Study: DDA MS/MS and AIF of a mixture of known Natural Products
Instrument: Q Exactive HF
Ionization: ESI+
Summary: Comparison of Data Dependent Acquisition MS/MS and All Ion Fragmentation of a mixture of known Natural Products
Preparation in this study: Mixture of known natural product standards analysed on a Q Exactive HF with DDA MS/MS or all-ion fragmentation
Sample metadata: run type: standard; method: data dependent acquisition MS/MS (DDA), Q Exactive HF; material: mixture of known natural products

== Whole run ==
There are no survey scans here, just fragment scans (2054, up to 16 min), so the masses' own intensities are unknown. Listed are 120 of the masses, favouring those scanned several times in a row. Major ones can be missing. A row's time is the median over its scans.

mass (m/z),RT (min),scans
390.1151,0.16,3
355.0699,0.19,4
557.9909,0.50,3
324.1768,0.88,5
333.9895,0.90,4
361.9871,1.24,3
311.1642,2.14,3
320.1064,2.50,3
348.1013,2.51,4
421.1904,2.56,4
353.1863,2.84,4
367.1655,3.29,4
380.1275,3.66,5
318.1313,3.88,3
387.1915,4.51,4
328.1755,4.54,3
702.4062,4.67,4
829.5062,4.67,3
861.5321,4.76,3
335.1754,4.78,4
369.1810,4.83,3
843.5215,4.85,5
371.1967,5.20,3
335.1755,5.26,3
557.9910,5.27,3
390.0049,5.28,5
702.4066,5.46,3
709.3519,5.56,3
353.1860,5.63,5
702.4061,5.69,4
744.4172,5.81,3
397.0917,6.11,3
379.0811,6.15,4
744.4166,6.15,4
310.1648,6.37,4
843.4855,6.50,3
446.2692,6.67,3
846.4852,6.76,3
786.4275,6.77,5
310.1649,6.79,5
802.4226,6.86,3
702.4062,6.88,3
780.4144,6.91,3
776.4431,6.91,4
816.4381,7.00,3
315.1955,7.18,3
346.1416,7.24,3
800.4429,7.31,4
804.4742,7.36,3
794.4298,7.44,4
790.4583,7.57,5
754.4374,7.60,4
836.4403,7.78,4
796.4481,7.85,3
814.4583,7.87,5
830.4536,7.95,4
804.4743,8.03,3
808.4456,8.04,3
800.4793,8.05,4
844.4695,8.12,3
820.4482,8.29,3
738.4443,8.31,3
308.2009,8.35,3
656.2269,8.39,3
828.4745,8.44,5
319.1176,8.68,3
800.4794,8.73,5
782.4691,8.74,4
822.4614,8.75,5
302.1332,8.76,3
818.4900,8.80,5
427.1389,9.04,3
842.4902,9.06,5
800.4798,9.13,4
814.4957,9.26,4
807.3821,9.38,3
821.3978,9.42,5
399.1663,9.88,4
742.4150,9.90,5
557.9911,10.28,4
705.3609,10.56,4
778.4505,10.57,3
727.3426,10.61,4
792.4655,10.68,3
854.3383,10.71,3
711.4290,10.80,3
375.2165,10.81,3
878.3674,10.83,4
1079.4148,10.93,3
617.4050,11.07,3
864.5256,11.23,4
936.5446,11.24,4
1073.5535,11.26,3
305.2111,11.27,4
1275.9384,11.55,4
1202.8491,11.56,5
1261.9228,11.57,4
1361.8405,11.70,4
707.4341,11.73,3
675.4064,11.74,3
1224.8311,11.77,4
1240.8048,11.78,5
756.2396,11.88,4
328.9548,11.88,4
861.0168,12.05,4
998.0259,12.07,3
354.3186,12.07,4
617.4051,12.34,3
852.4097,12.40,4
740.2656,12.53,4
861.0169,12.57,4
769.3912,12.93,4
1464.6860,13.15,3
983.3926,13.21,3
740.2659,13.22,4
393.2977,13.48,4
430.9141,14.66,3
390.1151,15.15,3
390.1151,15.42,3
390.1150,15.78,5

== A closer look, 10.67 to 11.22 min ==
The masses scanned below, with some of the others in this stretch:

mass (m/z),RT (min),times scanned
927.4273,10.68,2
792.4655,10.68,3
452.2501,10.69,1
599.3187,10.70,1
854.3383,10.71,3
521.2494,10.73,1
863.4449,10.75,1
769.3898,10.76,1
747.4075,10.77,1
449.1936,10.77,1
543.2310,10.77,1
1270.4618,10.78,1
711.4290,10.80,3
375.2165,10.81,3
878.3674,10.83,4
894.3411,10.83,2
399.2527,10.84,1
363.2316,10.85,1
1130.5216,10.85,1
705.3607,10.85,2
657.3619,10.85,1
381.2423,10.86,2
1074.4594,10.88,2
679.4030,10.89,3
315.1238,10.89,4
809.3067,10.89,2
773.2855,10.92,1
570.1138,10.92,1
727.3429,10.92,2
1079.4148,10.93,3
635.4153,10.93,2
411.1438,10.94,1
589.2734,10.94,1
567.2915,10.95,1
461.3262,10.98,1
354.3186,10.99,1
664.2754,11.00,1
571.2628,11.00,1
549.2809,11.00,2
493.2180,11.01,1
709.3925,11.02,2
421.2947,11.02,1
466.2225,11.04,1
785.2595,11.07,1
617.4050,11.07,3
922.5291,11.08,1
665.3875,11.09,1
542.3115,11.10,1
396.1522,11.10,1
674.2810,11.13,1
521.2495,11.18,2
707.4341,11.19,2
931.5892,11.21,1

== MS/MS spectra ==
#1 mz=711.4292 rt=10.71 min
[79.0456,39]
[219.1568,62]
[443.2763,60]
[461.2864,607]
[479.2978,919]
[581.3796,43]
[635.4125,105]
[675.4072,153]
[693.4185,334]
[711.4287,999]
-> Assigned product ions: 693.4185 C36H62NaO11+, 479.2978 C25H44NaO7+. Likely formula C36H64O12 ([M+Na]+, ion C36H64NaO12+). Class: Fatty Acyls.
Ranked candidates for C36H64O12 [M+Na]+: COC(C(C)C(=O)O)C(C)C1OC2(CCC(C)(C3CCC(C(C)O)(C4OC(C(O)C(C)CC(C)C(O)CO)CC4C)O3)O2)CC(O)C1C: 0.09; CCC1(C2OC(C(O)C(C)CC(C)C(O)CO)CC2CO)CCC(C2(C)CCC3(CC(O)C(C)C(C(C)C(OC)C(C)C(=O)O)O3)O2)O1: 0.07; something else: 0.84

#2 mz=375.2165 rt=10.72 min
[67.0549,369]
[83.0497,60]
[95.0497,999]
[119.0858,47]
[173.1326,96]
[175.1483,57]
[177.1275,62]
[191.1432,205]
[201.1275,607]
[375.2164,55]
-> Fragment formulas: 201.1275 C14H17O+, 191.1432 C13H19O+, 95.0497 C6H7O+, 67.0549 C5H7+. [M+H-2H2O]+ of Forskolin (C22H34O7); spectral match. C=CC1(C)CC(=O)C2(O)C(C)(O1)C(OC(C)=O)C(O)C1C(C)(C)CCC(O)C12C. (Lipids and lipid-like molecules > Prenol lipids)

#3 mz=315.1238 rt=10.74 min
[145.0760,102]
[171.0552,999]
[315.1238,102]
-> Assigned ions: 171.0552 C10H7N2O+, 145.0760 C9H9N2+. Likely 1,3-di(quinolin-6-yl)urea, O=C(Nc1ccc2ncccc2c1)Nc1ccc2ncccc2c1 (C19H14N4O, [M+H]+). Class: Quinolines and derivatives.
Ranked candidates for C19H14N4O [M+H]+: 1,3-di(quinolin-6-yl)urea, O=C(Nc1ccc2ncccc2c1)Nc1ccc2ncccc2c1: 0.70; 1,3-bis(1,8-naphthyridin-2-yl)propan-2-one, O=C(Cc1ccc2cccnc2n1)Cc1ccc2cccnc2n1: 0.04; something else: 0.26

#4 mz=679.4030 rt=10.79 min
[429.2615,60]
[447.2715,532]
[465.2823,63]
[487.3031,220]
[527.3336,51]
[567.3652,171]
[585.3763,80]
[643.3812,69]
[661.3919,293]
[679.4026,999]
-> Losses from the precursor: H2O to 661.3919, 2 H2O to 643.3812. Assigned ions: 661.3919 C35H58NaO10+, 585.3763 C33H54NaO7+, 487.3031 C27H44NaO6+, 447.2715 C24H40NaO6+. [M+Na]+ of C35H60O11; a weak lead is Monensin B, COC(C(C)C(=O)O)C(C)C1OC2(CCC(C)(C3CCC(C)(C4OC(C5OC(O)(CO)C(C)CC5C)CC4C)O3)O2)CC(O)C1C or something close to it. Class: Fatty Acyls.
Ranked candidates for C35H60O11 [M+Na]+: Monensin B, COC(C(C)C(=O)O)C(C)C1OC2(CCC(C)(C3CCC(C)(C4OC(C5OC(O)(CO)C(C)CC5C)CC4C)O3)O2)CC(O)C1C: 0.25; something else: 0.75

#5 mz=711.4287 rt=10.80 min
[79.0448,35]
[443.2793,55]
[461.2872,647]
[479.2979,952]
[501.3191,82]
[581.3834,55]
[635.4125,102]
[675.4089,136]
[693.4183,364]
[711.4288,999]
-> Assigned ions: 479.2979 C25H44NaO7+, 461.2872 C25H42NaO6+. Likely formula C36H64O12 ([M+Na]+, ion C36H64NaO12+). Class: Fatty Acyls.
Ranked candidates for C36H64O12 [M+Na]+: COC(C(C)C(=O)O)C(C)C1OC2(CCC(C)(C3CCC(C(C)O)(C4OC(C(O)C(C)CC(C)C(O)CO)CC4C)O3)O2)CC(O)C1C: 0.09; CCC1(C2OC(C(O)C(C)CC(C)C(O)CO)CC2CO)CCC(C2(C)CCC3(CC(O)C(C)C(C(C)C(OC)C(C)C(=O)O)O3)O2)O1: 0.07; something else: 0.84

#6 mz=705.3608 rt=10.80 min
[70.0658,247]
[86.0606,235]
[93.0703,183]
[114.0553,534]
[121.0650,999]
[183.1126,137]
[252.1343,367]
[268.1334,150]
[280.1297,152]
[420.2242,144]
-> Assigned product ions: 252.1343 C12H18N3O3+, 121.0650 C8H9O+, 114.0553 C5H8NO2+. [M+H]+ of C37H48N6O8; a weak lead is Antibiotic A-54556B, CC=CC=CC=CC(=O)NC(Cc1ccccc1)C(=O)NC1COC(=O)C2CCCN2C(=O)C(C)NC(=O)C(C)N(C)C(=O)C2CCCN2C1=O or something close to it. Class: Peptidomimetics.

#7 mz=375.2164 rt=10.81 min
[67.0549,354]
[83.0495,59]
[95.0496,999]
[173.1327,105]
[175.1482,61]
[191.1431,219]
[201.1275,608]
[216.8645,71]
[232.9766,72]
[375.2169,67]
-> Fragment formulas: 201.1275 C14H17O+, 191.1431 C13H19O+, 95.0496 C6H7O+, 67.0549 C5H7+. [M+H-2H2O]+ of C22H34O7; probably Forskolin, C=CC1(C)CC(=O)C2(O)C(C)(O1)C(OC(C)=O)C(O)C1C(C)(C)CCC(O)C12C or a near isomer. Class: Prenol lipids.
Ranked candidates: Forskolin, C=CC1(C)CC(=O)C2(O)C(C)(O1)C(OC(C)=O)C(O)C1C(C)(C)CCC(O)C12C as [M+H-2H2O]+: 0.38; C=CC1(C)CC(=O)C2(O)C(C)(O1)C(OC(C)=O)C=C1C(C)(C)CCC(O)C12C as [M+H-H2O]+: 0.14; Isoforskolin, C=CC1(C)CC(=O)C2(O)C(C)(O1)C(O)C(OC(C)=O)C1C(C)(C)CCC(O)C12C as [M+H-2H2O]+: 0.11; something else: 0.37

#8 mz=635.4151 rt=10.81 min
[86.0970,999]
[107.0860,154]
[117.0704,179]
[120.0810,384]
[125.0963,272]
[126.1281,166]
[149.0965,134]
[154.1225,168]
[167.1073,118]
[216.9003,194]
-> Fragments with one fitting formula: 154.1225 C9H16NO+, 125.0963 C8H13O+, 120.0810 C8H10N+, 117.0704 C9H9+, 86.0970 C5H12N+. Often a marker: 120.0810 (phenylalanine immonium), 86.0970 (leucine or isoleucine immonium); isomers are possible.

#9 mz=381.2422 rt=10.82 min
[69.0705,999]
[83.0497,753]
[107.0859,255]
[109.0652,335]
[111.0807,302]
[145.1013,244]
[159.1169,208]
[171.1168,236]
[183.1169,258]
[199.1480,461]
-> Assigned product ions: 199.1480 C15H19+, 109.0652 C7H9O+, 83.0497 C5H7O+, 69.0705 C5H9+. Composition C25H33O3+; not identified further.

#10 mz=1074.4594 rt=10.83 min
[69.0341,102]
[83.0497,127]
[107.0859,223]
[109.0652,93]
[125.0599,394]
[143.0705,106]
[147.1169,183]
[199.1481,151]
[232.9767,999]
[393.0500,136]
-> Assigned ions: 232.9767 C9H7Cl2O3+, 147.1169 C11H15+, 125.0599 C7H9O2+, 107.0859 C8H11+. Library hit: Fidaxomicin; C52H74Cl2O18; [M+NH4]+; CCc1c(Cl)c(O)c(Cl)c(O)c1C(=O)OC1C(C)OC(OCC2=CC=CCC(O)C(C)=CC(CC)C(OC3OC(C)(C)C(OC(=O)C(C)C)C(O)C3O)C(C)=CC(C)=CCC(C(C)O)OC2=O)C(OC)C1O. A positional isomer or stereoisomer could give the same spectrum. Class: Macrolides and analogues.

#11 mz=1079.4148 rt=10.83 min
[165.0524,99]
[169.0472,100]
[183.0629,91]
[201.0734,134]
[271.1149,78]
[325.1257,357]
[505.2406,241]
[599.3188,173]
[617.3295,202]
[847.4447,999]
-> Comes out with scan 10, and together they fit one molecule, C52H74Cl2O18, as [M+NH4]+ there and [M+Na]+ here. Assigned ions: 325.1257 C14H22NaO7+, 201.0734 C7H14NaO5+, 169.0472 C6H10NaO4+. [M+Na]+ of Fidaxomicin (C52H74Cl2O18); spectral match. OC1C(O)C(OC2C(C)=CC(C)=CCC(C(C)O)OC(=O)C(COC3OC(C)C(OC(=O)c4c(O)c(Cl)c(O)c(Cl)c4CC)C(O)C3OC)=CC=CCC(O)C(C)=CC2CC)OC(C)(C)C1OC(=O)C(C)C Stereochemistry is not determined. (Phenylpropanoids and polyketides / Macrolides and analogues)

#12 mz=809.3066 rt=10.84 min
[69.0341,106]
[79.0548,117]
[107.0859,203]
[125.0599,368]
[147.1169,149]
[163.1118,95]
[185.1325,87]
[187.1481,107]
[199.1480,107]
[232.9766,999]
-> Fragments: 232.9766 C9H7Cl2O3+, 187.1481 C14H19+, 147.1169 C11H15+, 125.0599 C7H9O2+, 107.0859 C8H11+, 79.0548 C6H7+. [M+H]+ of C41H54Cl2O12; a weak lead is CCc1c(Cl)c(O)c(Cl)c(O)c1C(=O)OC1C(C)OC(OCC2=CC=CCC(O)C(C)=CC(CC)C=C(C)C=C(C)C3CC(OC2=O)C(C)O3)C(OC)C1O or something close to it.

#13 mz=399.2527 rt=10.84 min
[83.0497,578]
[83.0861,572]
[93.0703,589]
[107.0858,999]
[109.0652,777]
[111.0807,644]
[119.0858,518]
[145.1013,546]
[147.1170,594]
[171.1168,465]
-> Assigned ions: 147.1170 C11H15+, 111.0807 C7H11O+, 109.0652 C7H9O+, 107.0858 C8H11+. Composition C25H35O4+; not identified further.

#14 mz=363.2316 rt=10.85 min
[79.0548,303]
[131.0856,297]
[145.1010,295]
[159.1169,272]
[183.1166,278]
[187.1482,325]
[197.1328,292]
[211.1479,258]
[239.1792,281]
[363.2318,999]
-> Best ion formula, uncertain: C25H31O2+.

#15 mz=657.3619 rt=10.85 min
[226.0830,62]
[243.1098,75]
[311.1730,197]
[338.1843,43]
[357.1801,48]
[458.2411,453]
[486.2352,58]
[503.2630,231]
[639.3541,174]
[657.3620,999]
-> Fragments: 639.3541 C36H48N4NaO5+, 503.2630 C27H36N4NaO4+, 458.2411 C26H33N3NaO3+, 338.1843 C18H25N3NaO2+, 311.1730 C17H24N2NaO2+, 226.0830 C9H12N3O4+. [M+Na]+ of C36H50N4O6; a weak lead is CC(=O)NC(CCc1ccccc1)C(=O)NC(CC(C)C)C(=O)NC(Cc1ccccc1)C(=O)NC(CC(C)C)C(=O)C1(C)CO1 or something close to it. Class: Polypeptides.

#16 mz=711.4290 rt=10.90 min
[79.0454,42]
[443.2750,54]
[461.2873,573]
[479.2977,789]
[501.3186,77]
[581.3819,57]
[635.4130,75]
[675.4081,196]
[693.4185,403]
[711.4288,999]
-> Assigned product ions: 693.4185 C36H62NaO11+, 479.2977 C25H44NaO7+, 461.2873 C25H42NaO6+. Likely formula C36H64O12 ([M+Na]+, ion C36H64NaO12+). Class: Fatty Acyls.
Ranked candidates for C36H64O12 [M+Na]+: COC(C(C)C(=O)O)C(C)C1OC2(CCC(C)(C3CCC(C(C)O)(C4OC(C(O)C(C)CC(C)C(O)CO)CC4C)O3)O2)CC(O)C1C: 0.09; CCC1(C2OC(C(O)C(C)CC(C)C(O)CO)CC2CO)CCC(C2(C)CCC3(CC(O)C(C)C(C(C)C(OC)C(C)C(=O)O)O3)O2)O1: 0.07; something else: 0.84

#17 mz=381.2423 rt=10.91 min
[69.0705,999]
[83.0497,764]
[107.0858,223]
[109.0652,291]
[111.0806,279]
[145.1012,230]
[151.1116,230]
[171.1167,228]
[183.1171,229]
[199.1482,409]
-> Fragments: 199.1482 C15H19+, 109.0652 C7H9O+, 83.0497 C5H7O+, 69.0705 C5H9+. Composition C25H33O3+; not identified further.

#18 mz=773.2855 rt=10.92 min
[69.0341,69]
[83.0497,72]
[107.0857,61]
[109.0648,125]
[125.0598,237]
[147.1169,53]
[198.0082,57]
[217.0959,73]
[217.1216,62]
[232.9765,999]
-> Fragments with one fitting formula: 147.1169 C11H15+, 125.0598 C7H9O2+, 109.0648 C7H9O+, 107.0857 C8H11+, 83.0497 C5H7O+.

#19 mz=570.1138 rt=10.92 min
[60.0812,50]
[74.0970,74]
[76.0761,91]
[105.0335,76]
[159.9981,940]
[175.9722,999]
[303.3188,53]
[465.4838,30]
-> Fragments with one fitting formula: 76.0761 C3H10NO+, 74.0970 C4H12N+, 60.0812 C3H10N+. Tentative formulas, best first: C25H26NNaO11P+ 0.20.

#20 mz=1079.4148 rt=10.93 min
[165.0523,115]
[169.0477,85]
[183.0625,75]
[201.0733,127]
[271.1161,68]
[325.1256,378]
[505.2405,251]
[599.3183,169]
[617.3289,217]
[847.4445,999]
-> Comes out with scan 10, and together they fit one molecule, C52H74Cl2O18, as [M+NH4]+ there and [M+Na]+ here. Peaks explained: 325.1256 C14H22NaO7+, 201.0733 C7H14NaO5+. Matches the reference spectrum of Fidaxomicin. Formula C52H74Cl2O18, ion [M+Na]+, structure CCc1c(Cl)c(O)c(Cl)c(O)c1C(=O)OC1C(C)OC(OCC2=CC=CCC(O)C(C)=CC(CC)C(OC3OC(C)(C)C(OC(=O)C(C)C)C(O)C3O)C(C)=CC(C)=CCC(C(C)O)OC2=O)C(OC)C1O. No standard was run, so an isomer is possible. Compound class: Phenylpropanoids and polyketides > Macrolides and analogues.

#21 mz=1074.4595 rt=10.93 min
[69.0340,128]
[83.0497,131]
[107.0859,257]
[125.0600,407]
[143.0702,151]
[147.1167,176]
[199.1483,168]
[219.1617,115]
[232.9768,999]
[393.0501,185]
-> Assigned product ions: 393.0501 C16H19Cl2O7+, 232.9768 C9H7Cl2O3+, 199.1483 C15H19+, 147.1167 C11H15+, 125.0600 C7H9O2+, 107.0859 C8H11+. Level 2: Fidaxomicin | C52H74Cl2O18 | [M+NH4]+ | CCc1c(Cl)c(O)c(Cl)c(O)c1C(=O)OC1C(C)OC(OCC2=CC=CCC(O)C(C)=CC(CC)C(OC3OC(C)(C)C(OC(=O)C(C)C)C(O)C3O)C(C)=CC(C)=CCC(C(C)O)OC2=O)C(OC)C1O Stereochemistry is not determined. Belongs to Phenylpropanoids and polyketides > Macrolides and analogues.

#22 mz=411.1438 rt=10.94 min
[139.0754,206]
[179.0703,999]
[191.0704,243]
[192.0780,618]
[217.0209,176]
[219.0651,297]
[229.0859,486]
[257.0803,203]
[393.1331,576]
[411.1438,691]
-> Fragments: 393.1331 C23H21O6+, 179.0703 C10H11O3+. Likely formula C23H22O7 ([M+H]+, ion C23H23O7+). Class: Isoflavonoids.
Ranked candidates for C23H22O7 [M+H]+: alpha-Toxicarol, COc1cc2c(cc1OC)C1C(=O)c3c(O)cc4c(c3OC1CO2)C=CC(C)(C)O4: 0.09; Sumatrol, C=C(C)C1Cc2c(cc(O)c3c2OC2COc4cc(OC)c(OC)cc4C2C3=O)O1: 0.06; something else: 0.85

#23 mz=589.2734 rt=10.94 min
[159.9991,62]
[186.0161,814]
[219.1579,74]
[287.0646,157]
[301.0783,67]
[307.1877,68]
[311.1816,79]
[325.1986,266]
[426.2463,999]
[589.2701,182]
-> Best ion formula, uncertain: C28H42N2NaO10+. This ion alone may not settle the call.

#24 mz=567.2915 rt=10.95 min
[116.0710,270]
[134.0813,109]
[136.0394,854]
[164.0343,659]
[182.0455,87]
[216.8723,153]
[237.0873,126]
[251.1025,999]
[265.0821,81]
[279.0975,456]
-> Assigned ions: 251.1025 C12H15N2O4+, 164.0343 C8H6NO3+, 136.0394 C7H6NO2+. Best ion formula, uncertain: C28H43N2O10+.

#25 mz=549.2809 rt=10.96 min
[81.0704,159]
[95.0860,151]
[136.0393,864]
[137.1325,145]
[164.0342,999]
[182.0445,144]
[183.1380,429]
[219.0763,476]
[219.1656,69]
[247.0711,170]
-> Fragment formulas: 219.0763 C11H11N2O3+, 183.1380 C11H19O2+, 164.0342 C8H6NO3+, 136.0393 C7H6NO2+. Antimycin A, C28H40N2O9, [M+H]+, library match (level 2). SMILES CCCCCCC1C(=O)OC(C)C(NC(=O)c2cccc(NC=O)c2O)C(=O)OC(C)C1OC(=O)CC(C)C. (Organic acids and derivatives > Carboxylic acids and derivatives)

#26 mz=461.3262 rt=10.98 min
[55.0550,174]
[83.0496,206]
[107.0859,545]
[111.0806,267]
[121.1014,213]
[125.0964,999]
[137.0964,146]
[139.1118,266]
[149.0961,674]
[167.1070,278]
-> Assigned ions: 167.1070 C10H15O2+, 149.0961 C10H13O+, 139.1118 C9H15O+, 125.0964 C8H13O+, 111.0806 C7H11O+, 107.0859 C8H11+. Best ion formula, uncertain: C28H45O5+.

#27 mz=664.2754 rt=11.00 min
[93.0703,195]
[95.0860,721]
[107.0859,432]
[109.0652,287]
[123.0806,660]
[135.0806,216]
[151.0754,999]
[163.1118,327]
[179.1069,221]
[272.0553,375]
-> Composition C36H42NO11+; not identified further.

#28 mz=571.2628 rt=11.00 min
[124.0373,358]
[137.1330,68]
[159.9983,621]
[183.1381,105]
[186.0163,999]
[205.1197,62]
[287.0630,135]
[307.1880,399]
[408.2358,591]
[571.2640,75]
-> Appears at about the same time as scan 25, and the two masses fit one molecule, C28H40N2O9, as [M+H]+ there and [M+Na]+ here. Fragments: 408.2358 C20H35NNaO6+, 307.1880 C16H28NaO4+, 186.0163 C8H5NNaO3+, 124.0373 C4H7NNaO2+. [M+Na]+ of C28H40N2O9; best candidate, uncertain: Antimycin A, CCCCCCC1C(=O)OC(C)C(NC(=O)c2cccc(NC=O)c2O)C(=O)OC(C)C1OC(=O)CC(C)C. Class: Benzene and substituted derivatives.
Ranked candidates for C28H40N2O9 [M+Na]+: Antimycin A, CCCCCCC1C(=O)OC(C)C(NC(=O)c2cccc(NC=O)c2O)C(=O)OC(C)C1OC(=O)CC(C)C: 0.63; Antimycin A1a, CCCCCCC1C(=O)OC(C)C(NC(=O)c2cccc(NC=O)c2O)C(=O)OC(C)C1OC(=O)C(C)CC: 0.14; CCCCCCC1C(=O)OC(C)C(NC(=O)c2cccc(NC=O)c2O)C(=O)OC(C)C1C(C)(CC)C(=O)O: 0.03; something else: 0.20

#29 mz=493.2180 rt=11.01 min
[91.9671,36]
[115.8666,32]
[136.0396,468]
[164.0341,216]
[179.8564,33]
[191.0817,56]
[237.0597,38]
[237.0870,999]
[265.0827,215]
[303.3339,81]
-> Likely formula C24H32N2O9 ([M+H]+, ion C24H33N2O9+). Class: Benzene and substituted derivatives.
Ranked candidates for C24H32N2O9 [M+H]+: Antimycin A5b, CCC1C(=O)OC(C)C(NC(=O)c2cccc(NC=O)c2O)C(=O)OC(C)C1OC(=O)CC(C)C: 0.10; CCCC1C(=O)OC(C)C(NC(=O)c2cccc(NC=O)c2O)C(=O)OC(C)C1OC(=O)C(C)C (in silico): 0.06; CCCCC1C(=O)OC(C)C(NC(=O)c2cccc(NC=O)c2O)C(=O)OC(C)C1OC(=O)CC (in silico): 0.03; something else: 0.81

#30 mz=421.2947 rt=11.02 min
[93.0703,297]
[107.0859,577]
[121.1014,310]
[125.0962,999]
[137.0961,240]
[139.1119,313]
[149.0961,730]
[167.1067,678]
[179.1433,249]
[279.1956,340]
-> Best ion formula, uncertain: C25H41O5+.

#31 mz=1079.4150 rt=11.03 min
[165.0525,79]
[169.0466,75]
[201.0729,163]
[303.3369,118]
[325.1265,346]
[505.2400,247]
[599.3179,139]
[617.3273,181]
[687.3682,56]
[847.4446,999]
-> This mass peaks at the same time as that of scan 10, and the two masses fit one molecule, C52H74Cl2O18, as [M+NH4]+ there and [M+Na]+ here. Fragments: 325.1265 C14H22NaO7+, 201.0729 C7H14NaO5+, 169.0466 C6H10NaO4+, 165.0525 C7H10NaO3+. Formula C52H74Cl2O18, ion [M+Na]+. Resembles Fidaxomicin (CCc1c(Cl)c(O)c(Cl)c(O)c1C(=O)OC1C(C)OC(OCC2=CC=CCC(O)C(C)=CC(CC)C(OC3OC(C)(C)C(OC(=O)C(C)C)C(O)C3O)C(C)=CC(C)=CCC(C(C)O)OC2=O)C(OC)C1O) but not peak for peak; possibly an isomer. Belongs to Phenylpropanoids and polyketides > Macrolides and analogues.

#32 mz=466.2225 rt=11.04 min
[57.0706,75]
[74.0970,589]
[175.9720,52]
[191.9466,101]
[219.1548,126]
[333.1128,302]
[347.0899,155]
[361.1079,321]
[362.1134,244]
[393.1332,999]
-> Best ion formula, uncertain: C27H32NO6+. This spectrum alone may not be enough to confirm it.

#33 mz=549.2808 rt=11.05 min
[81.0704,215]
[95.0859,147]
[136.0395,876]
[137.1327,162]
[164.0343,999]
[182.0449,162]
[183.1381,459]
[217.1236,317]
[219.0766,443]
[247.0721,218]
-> Assigned product ions: 219.0766 C11H11N2O3+, 183.1381 C11H19O2+, 164.0343 C8H6NO3+, 136.0395 C7H6NO2+. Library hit: Antimycin A; C28H40N2O9; [M+H]+; C(CC)CCCC1C(=O)OC(C)C(NC(=O)c2cccc(NC=O)c2O)C(=O)OC(C)C1OC(=O)CC(C)C. (Organic acids and derivatives / Carboxylic acids and derivatives)

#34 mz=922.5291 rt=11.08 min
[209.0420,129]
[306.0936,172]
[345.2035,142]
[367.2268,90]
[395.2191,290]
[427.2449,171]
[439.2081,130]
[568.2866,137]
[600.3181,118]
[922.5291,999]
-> Fragments: 427.2449 C24H36NaO5+, 395.2191 C23H32NaO4+, 345.2035 C19H30NaO4+, 209.0420 C8H10NaO5+. Likely formula C50H77NO13 ([M+Na]+, ion C50H77NNaO13+).
Ranked candidates for C50H77NO13 [M+Na]+: COC1CC2CCC(C)C(O)(O2)C(=O)C(=O)N2CCCCC2C(=O)OC(C(C)CC2CCC(O)C(OC)C2)CC(=O)C(C)C=C(C)C(O)C(O)C(=O)C(C)CC(C)C=CC=CC=C1C: 0.18; COC1CC(CC(C)C2CC(=O)C(C)C=C(C)C(O)C(OC)C(=O)C(C)CC(C)C=CC=CC=C(C)C(O)CC3CCC(C)C(O)(O3)C(=O)C(=O)N3CCCCC3C(=O)O2)CCC1O: 0.12; COC1CC2CCC(C)C(O)(O2)C(=O)C(=O)N2CCCCC2C(=O)OC(C(C)CC2CCC(O)C(O)C2)CC(=O)C(C)=CC(C)C(O)C(OC)C(=O)C(C)CC(C)C=CC=CC=C1C: 0.06; COC1CC2CCC(C)C(O)(O2)C(=O)C(=O)N2CCCCC2C(=O)OC(C(C)CC2CCC(O)C(OC)C2)CC(=O)C=CC(C)C(O)C(OC)C(=O)C(C)CC(C)C=CC=CC=C1C: 0.04; COC1CC2CCC(C)C(O)(O2)C(=O)C(=O)N2CCCCC2C(=O)OC(C(C)CC2CCC(O)C(OC)C2)CC(=O)C(C)=CC(C)C(O)C(OC)C(=O)CCC(C)C=CC=CC=C1C: 0.04; something else: 0.56

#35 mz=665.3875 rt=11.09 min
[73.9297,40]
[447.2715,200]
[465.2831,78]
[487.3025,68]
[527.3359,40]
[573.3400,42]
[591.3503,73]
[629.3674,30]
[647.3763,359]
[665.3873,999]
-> Losses from the precursor: H2O to 647.3763. Assigned product ions: 647.3763 C34H56NaO10+, 447.2715 C24H40NaO6+. [M+Na]+ of C34H58O11; a weak lead is 3-O-Demethylmonensin B, CC1CC(C)C(O)(CO)OC1C1CC(C)C(C2(C)CCC(C3(C)CCC4(CC(O)C(C)C(C(C)C(O)C(C)C(=O)O)O4)O3)O2)O1 or something close to it. Class: Fatty Acyls.
Ranked candidates for C34H58O11 [M+Na]+: 3-O-Demethylmonensin B, CC1CC(C)C(O)(CO)OC1C1CC(C)C(C2(C)CCC(C3(C)CCC4(CC(O)C(C)C(C(C)C(O)C(C)C(=O)O)O4)O3)O2)O1: 0.27; something else: 0.73

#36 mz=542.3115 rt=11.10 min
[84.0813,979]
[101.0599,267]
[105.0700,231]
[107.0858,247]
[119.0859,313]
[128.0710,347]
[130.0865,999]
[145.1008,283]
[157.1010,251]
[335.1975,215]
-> Fragments with one fitting formula: 130.0865 C6H12NO2+, 128.0710 C6H10NO2+, 119.0859 C9H11+, 101.0599 C5H9O2+, 84.0813 C5H10N+. Often a marker: 84.0813 (lysine or pipecolate immonium); isomers are possible.

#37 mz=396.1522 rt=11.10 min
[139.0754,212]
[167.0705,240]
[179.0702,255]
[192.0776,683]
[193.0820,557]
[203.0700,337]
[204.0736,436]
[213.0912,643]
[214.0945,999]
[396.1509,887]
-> Fragments with one fitting formula: 167.0705 C9H11O3+, 139.0754 C8H11O2+.

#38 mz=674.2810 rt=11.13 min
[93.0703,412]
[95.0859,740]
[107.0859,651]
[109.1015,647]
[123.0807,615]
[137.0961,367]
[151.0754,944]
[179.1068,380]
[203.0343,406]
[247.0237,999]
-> Tentative formulas, best first: C34H44NO13+ 0.53. Assuming C34H44NO13+: peaks explained: 247.0237 C12H7O6+, 151.0754 C9H11O2+, 95.0859 C7H11+.

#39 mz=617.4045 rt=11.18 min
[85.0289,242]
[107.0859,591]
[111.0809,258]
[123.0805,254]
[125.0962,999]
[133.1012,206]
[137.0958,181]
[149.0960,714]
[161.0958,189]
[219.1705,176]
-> Assigned product ions: 149.0960 C10H13O+, 125.0962 C8H13O+, 107.0859 C8H11+. Best ion formula, uncertain: C36H57O8+.

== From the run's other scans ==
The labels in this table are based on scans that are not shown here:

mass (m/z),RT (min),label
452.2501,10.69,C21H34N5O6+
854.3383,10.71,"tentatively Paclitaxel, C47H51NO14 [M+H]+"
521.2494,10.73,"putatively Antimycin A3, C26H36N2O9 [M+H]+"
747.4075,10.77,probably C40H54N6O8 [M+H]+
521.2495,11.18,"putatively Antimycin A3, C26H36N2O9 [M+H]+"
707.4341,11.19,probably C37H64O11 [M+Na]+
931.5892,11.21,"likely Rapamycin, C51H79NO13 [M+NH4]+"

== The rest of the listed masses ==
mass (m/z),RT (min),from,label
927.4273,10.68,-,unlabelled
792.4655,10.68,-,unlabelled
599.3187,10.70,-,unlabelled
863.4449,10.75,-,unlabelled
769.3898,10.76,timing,probably [M+Na]+ of the molecule that gives 747.4075 (C40H54N6O8)
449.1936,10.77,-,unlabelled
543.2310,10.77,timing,probably [M+Na]+ of the molecule that gives 521.2494 (putatively Antimycin A3)
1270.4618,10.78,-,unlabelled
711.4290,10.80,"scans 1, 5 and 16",probably C36H64O12 [M+Na]+
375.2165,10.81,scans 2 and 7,"putatively Forskolin, C22H34O7 [M+H-2H2O]+"
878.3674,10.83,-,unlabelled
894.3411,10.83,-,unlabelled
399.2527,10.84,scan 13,C25H35O4+
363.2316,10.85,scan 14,tentatively C25H31O2+
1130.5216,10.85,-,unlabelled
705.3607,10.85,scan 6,"tentatively Antibiotic A-54556B or an isomer, C37H48N6O8 [M+H]+"
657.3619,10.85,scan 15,"tentatively CC(=O)NC(CCc1ccccc1)C(=O)NC(CC(C)C)C(=O)NC(Cc1ccccc1)C(=O)NC(CC(C)C)C(=O)C1(C)CO1 or an isomer, C36H50N4O6 [M+Na]+"
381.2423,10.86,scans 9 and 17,C25H33O3+
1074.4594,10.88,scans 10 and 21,"putatively Fidaxomicin or an isomer, C52H74Cl2O18 [M+NH4]+"
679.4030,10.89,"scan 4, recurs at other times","tentatively Monensin B or an isomer, C35H60O11 [M+Na]+ (perhaps background, or a peak's tail)"
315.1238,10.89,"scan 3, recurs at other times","likely 1,3-di(quinolin-6-yl)urea, C19H14N4O [M+H]+ (perhaps background, or a peak's tail)"
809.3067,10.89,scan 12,"tentatively CCc1c(Cl)c(O)c(Cl)c(O)c1C(=O)OC1C(C)OC(OCC2=CC=CCC(O)C(C)=CC(CC)C=C(C)C=C(C)C3CC(OC2=O)C(C)O3)C(OC)C1O or an isomer, C41H54Cl2O12 [M+H]+"
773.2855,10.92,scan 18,unlabelled
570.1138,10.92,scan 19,unlabelled
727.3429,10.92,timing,probably [M+Na]+ of the molecule that gives 705.3607 (tentatively Antibiotic A-54556B or an isomer)
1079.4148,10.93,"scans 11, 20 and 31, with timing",probably [M+Na]+ of the molecule that gives 1074.4594 (putatively Fidaxomicin or an isomer)
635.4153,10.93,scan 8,unlabelled
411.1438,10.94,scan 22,probably C23H22O7 [M+H]+
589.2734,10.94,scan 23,tentatively C28H42N2NaO10+
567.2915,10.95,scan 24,tentatively C28H43N2O10+
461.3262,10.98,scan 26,tentatively C28H45O5+
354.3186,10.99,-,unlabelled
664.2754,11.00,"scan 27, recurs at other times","C36H42NO11+ (perhaps background, or a peak's tail)"
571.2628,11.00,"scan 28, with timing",probably [M+Na]+ of the molecule that gives 549.2809 (putatively Antimycin A)
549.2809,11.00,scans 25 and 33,"putatively Antimycin A, C28H40N2O9 [M+H]+"
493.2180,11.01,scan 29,probably C24H32N2O9 [M+H]+
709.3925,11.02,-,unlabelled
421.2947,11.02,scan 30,tentatively C25H41O5+
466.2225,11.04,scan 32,tentatively C27H32NO6+
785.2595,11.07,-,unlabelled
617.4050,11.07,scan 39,tentatively C36H57O8+
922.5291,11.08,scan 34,probably C50H77NO13 [M+Na]+
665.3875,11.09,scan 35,"tentatively 3-O-Demethylmonensin B or an isomer, C34H58O11 [M+Na]+"
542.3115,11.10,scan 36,unlabelled
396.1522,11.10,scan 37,unlabelled
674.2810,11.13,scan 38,unlabelled

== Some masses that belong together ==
- At 10.73 min, 2 masses probably come from one molecule, putatively Antimycin A3 (C26H36N2O9): 521.2494 [M+H]+ and 543.2310 [M+Na]+.
- At 10.77 min, 2 masses probably come from one molecule, C40H54N6O8: 747.4075 [M+H]+ and 769.3898 [M+Na]+.
- At 10.85 min, 2 masses probably come from one molecule, tentatively Antibiotic A-54556B or an isomer (C37H48N6O8): 705.3607 [M+H]+ and 727.3429 [M+Na]+.
- At 10.88 min, 2 masses probably come from one molecule, putatively Fidaxomicin or an isomer (C52H74Cl2O18): 1074.4594 [M+NH4]+ and 1079.4148 [M+Na]+.
- At 11.00 min, 2 masses probably come from one molecule, putatively Antimycin A (C28H40N2O9): 549.2809 [M+H]+ and 571.2628 [M+Na]+.